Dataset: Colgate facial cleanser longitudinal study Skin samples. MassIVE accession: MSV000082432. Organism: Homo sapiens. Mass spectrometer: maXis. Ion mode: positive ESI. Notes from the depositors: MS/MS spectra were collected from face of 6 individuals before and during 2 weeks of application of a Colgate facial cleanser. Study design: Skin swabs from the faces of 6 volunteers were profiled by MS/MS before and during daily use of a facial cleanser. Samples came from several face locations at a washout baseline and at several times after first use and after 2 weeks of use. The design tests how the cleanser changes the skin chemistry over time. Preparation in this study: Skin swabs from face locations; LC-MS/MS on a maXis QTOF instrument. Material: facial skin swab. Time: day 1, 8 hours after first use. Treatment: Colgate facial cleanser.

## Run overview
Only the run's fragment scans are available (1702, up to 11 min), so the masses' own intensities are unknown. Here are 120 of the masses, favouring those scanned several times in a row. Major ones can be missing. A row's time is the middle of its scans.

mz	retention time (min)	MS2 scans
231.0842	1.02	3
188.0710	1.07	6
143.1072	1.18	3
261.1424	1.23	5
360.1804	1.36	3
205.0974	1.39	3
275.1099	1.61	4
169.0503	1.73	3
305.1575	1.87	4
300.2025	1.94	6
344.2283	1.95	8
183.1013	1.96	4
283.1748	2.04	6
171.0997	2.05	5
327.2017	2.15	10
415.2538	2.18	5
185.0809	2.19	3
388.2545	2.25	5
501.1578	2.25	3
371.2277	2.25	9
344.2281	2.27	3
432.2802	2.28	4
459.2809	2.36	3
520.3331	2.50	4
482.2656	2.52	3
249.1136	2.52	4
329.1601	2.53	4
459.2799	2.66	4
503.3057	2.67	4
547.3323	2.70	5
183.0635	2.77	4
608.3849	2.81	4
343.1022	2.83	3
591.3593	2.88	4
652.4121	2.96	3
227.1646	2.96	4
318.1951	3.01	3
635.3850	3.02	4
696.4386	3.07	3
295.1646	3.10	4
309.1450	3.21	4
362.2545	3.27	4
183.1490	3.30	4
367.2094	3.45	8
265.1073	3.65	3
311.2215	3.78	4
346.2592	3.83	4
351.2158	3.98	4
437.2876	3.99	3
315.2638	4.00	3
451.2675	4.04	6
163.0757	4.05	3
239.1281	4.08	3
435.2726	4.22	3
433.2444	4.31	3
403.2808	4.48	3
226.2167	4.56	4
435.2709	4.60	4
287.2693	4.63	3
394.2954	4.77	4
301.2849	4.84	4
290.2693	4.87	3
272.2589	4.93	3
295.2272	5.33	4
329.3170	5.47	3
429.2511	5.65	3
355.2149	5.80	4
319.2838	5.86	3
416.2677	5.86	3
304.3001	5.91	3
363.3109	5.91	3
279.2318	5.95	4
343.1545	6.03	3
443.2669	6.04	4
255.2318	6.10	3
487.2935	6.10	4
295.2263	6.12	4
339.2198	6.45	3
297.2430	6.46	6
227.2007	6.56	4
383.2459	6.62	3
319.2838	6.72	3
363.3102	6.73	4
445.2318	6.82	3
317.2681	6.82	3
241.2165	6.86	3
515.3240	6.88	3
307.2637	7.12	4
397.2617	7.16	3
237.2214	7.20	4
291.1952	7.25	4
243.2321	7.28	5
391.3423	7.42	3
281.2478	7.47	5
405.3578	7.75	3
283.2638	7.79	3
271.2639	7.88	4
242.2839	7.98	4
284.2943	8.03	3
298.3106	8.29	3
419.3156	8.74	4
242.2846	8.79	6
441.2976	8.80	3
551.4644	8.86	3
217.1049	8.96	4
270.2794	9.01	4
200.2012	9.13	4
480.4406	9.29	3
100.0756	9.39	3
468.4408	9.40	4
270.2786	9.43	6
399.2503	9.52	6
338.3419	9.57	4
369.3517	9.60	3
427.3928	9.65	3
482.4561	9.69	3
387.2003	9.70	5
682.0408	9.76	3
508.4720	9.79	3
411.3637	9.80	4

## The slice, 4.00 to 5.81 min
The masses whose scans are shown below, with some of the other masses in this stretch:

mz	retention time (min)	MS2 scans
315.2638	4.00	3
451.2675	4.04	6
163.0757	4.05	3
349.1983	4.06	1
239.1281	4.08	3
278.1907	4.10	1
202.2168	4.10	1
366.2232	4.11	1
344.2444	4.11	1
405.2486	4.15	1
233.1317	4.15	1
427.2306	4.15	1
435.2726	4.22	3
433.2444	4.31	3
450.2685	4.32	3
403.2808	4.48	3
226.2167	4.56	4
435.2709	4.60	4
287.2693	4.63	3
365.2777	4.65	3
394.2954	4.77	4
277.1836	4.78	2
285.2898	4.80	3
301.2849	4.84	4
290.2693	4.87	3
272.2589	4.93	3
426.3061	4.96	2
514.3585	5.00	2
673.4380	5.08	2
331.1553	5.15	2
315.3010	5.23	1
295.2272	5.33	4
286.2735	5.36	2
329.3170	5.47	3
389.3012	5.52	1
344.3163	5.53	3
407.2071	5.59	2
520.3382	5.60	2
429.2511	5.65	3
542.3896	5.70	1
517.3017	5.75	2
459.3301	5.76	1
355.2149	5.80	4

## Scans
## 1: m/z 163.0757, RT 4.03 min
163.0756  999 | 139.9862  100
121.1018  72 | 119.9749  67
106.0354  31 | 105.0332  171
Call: The ion is C10H11O2+. This scan alone may not settle the call.

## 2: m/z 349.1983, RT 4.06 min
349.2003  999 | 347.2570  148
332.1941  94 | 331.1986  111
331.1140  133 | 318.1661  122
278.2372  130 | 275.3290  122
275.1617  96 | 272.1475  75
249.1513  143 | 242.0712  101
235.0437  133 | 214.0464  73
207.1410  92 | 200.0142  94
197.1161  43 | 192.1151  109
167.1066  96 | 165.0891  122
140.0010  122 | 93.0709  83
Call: Best ion formula, uncertain: C20H29O5+. This scan alone may not settle the call.

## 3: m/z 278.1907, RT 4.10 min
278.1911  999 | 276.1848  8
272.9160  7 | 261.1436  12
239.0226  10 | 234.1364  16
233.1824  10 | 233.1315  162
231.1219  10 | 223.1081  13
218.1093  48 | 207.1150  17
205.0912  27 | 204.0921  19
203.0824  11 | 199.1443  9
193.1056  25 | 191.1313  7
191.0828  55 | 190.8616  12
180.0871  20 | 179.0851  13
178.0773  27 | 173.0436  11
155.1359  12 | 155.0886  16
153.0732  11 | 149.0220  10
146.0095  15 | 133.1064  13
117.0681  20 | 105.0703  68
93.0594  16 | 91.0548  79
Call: The ion is C20H24N+. This scan alone may not settle the call. (p = 0.95).
Assigned peaks: 91.0548: C7H7+; 105.0703: C8H9+; 179.0851: C14H11+; 233.1315: C18H17+; 278.1911: C20H24N+ precursor

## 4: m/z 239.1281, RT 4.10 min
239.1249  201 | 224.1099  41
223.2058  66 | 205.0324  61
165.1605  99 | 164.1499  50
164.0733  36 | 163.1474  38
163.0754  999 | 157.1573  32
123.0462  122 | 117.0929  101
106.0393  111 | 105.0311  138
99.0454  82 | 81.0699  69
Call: Likely formula C13H18O4 ([M+H]+, ion C13H19O4+). This scan alone may not settle the call. (p = 0.92).
Assigned peaks: 81.0699: C6H9+; 99.0454: C5H7O2+; 163.0754: C10H11O2+

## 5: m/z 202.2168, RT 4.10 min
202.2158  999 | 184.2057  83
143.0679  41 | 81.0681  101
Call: Likely formula C12H27NO ([M+H]+, ion C12H28NO+).

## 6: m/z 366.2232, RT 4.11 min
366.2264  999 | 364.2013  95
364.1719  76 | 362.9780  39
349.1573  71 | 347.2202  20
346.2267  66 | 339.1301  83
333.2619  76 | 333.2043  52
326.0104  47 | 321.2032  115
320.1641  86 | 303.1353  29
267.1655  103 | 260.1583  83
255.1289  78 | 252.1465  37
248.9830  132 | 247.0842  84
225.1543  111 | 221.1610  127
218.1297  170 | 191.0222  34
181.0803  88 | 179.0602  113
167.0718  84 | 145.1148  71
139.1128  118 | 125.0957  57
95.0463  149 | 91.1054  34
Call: Best ion formula, uncertain: C18H33NNaO5+. This ion alone may not settle the call.

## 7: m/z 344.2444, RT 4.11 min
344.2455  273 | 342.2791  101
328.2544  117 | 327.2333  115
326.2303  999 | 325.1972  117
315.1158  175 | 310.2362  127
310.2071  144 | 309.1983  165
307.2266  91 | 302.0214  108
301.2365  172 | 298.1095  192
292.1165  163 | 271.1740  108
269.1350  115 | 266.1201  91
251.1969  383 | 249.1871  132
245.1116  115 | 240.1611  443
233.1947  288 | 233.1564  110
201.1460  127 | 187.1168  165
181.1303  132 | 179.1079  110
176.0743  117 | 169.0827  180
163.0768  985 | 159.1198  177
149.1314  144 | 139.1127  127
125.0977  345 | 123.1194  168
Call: Best ion formula, uncertain: C18H34NO5+. This scan alone may not settle the call.

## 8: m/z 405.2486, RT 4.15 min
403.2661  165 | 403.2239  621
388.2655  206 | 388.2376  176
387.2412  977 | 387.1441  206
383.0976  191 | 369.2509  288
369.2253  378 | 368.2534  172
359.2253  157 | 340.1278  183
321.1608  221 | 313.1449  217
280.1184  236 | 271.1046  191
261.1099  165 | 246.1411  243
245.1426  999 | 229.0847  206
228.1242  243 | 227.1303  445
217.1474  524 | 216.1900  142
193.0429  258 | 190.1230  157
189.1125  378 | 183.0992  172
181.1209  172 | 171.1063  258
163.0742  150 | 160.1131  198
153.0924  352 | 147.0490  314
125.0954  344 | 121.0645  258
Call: The ion is C20H37O8+. This scan alone may not settle the call. Some main peaks are unassigned, so the spectrum may be mixed.

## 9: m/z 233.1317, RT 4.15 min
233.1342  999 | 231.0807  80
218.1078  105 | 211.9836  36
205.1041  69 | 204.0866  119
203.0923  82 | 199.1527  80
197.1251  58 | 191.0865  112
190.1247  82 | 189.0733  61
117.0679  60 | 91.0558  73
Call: Best ion formula, uncertain: C18H17+.

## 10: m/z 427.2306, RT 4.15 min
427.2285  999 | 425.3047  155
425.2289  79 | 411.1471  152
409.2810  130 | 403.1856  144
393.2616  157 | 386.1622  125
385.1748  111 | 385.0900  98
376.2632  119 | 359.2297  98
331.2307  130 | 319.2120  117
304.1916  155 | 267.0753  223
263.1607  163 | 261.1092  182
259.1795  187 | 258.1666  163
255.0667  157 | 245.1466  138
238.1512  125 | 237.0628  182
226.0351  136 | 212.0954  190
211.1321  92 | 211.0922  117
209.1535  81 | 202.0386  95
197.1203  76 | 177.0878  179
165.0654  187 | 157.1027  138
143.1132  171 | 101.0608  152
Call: The ion is C20H36NaO8+. This ion alone may not settle the call. Some main peaks are unassigned, so the spectrum may be mixed.

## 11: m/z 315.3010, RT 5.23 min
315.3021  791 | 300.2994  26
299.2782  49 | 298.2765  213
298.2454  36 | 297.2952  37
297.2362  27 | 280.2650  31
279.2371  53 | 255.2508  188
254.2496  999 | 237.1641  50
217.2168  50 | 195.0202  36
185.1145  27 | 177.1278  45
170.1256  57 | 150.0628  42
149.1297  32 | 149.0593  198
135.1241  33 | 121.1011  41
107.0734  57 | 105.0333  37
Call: Likely formula C18H38N2O2 ([M+H]+, ion C18H39N2O2+). (p = 0.93).
Assigned peaks: 121.1011: C9H13+; 217.2168: C13H29O2+; 254.2496: C16H32NO+; 298.2765: C18H36NO2+; 315.3021: C18H39N2O2+ precursor

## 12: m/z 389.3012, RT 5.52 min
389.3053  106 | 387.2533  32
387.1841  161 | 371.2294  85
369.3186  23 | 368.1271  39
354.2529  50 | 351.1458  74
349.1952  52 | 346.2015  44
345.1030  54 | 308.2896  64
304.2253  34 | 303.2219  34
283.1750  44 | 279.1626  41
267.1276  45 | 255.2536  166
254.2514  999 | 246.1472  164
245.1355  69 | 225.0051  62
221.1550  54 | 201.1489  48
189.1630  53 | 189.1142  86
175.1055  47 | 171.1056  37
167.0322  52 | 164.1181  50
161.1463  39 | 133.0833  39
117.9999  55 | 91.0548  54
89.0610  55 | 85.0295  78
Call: Small ions: 91.0548 C7H7+, 89.0610 C4H9O2+, 85.0295 C4H5O2+.

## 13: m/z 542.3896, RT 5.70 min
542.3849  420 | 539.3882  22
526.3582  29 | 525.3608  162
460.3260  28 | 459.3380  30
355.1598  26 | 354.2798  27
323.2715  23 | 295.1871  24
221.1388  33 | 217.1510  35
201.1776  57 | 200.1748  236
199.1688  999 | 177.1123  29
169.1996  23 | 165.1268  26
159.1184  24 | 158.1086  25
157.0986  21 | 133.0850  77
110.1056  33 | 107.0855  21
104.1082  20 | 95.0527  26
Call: Likely formula C26H52O10 ([M+NH4]+, ion C26H56NO10+). (p = 0.94). Class: Fatty Acyls.
Possible structures for C26H52O10 [M+NH4]+ (probability): CCCCCCCCCC(=O)OCCOCCOCCOCCOCCOCCOCCOCCO (46%); something else (54%)
Assigned peaks: 133.0850: C6H13O3+; 199.1688: C12H23O2+; 525.3608: C26H53O10+

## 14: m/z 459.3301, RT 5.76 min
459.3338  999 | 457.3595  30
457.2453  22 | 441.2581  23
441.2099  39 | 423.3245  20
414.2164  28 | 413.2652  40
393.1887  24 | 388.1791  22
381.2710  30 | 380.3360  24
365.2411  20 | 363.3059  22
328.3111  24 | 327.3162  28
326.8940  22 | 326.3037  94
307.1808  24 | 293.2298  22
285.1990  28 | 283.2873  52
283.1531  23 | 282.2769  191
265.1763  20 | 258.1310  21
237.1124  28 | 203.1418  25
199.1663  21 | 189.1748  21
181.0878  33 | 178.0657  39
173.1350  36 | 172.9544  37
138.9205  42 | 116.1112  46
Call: Best ion formula, uncertain: C23H48NaO7+. This ion alone may not settle the call.

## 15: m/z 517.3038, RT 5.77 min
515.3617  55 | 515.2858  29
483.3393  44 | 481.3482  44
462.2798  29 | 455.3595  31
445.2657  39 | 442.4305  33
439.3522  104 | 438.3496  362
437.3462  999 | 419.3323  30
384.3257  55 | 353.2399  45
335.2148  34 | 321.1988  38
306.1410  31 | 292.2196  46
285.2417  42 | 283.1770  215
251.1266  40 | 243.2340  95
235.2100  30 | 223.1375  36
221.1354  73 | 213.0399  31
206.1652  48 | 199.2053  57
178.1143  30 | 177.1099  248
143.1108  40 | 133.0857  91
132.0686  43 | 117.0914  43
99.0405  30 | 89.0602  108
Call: Likely formula C23H48O10S ([M+H]+, ion C23H49O10S+). (p = 0.85). Class: Organic sulfuric acids and derivatives.
Possible structures for C23H48O10S [M+H]+ (probability): CCCCCCCCCCCOCCOCCOCCOCCOCCOCCOS(=O)(=O)O (in silico) (18%); something else (82%)
Assigned peaks: 89.0602: C4H9O2+; 117.0914: C6H13O2+; 133.0857: C6H13O3+; 199.2053: C13H27O+; 221.1354: C14H21S+; 243.2340: C15H31O2+; 283.1770: C12H27O7+; 285.2417: C17H33O3+; 437.3462: C23H49O7+

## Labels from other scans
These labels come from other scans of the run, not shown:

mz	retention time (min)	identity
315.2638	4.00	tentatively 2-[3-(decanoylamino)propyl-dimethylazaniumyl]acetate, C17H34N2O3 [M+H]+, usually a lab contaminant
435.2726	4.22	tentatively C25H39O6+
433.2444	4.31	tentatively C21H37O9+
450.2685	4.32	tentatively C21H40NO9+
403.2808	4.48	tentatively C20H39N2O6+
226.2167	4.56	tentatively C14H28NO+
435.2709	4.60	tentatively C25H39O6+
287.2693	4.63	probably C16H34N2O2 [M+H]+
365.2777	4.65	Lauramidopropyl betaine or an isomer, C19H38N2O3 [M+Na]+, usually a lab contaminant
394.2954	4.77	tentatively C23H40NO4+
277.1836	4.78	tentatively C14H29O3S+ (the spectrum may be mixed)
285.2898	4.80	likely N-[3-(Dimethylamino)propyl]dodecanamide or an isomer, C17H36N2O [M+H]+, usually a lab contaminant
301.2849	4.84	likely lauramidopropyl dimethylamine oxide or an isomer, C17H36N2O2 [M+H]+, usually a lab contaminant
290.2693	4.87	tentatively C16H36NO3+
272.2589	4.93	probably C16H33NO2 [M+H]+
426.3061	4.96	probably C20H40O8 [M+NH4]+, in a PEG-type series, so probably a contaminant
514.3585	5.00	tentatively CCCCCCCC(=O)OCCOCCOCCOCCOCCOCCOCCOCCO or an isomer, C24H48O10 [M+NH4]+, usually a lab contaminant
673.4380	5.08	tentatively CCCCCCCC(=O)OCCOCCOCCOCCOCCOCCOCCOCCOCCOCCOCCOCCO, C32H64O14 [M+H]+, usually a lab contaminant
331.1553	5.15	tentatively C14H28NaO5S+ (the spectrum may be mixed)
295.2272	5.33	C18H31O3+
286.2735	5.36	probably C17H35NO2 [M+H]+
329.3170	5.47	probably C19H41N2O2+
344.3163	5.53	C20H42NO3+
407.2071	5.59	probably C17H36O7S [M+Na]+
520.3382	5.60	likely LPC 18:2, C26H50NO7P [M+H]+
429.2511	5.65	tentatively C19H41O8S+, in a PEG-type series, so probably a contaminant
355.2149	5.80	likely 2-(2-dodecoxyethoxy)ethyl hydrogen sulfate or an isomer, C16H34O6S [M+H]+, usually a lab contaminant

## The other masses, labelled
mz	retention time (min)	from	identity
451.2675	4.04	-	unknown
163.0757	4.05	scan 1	probably C10H11O2+
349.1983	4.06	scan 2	tentatively C20H29O5+
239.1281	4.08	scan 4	probably C13H18O4 [M+H]+
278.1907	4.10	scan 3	probably C20H24N+
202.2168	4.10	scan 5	probably C12H27NO [M+H]+
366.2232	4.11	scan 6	tentatively C18H33NNaO5+
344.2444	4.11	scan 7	tentatively C18H34NO5+
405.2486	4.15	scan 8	probably C20H37O8+ (the spectrum may be mixed)
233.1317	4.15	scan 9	tentatively C18H17+
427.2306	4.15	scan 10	probably C20H36NaO8+ (the spectrum may be mixed)
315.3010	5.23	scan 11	probably C18H38N2O2 [M+H]+
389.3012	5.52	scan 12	unknown
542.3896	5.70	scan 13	probably C26H52O10 [M+NH4]+
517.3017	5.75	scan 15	probably C23H48O10S [M+H]+, in a PEG-type series, so probably a contaminant
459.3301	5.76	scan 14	tentatively C23H48NaO7+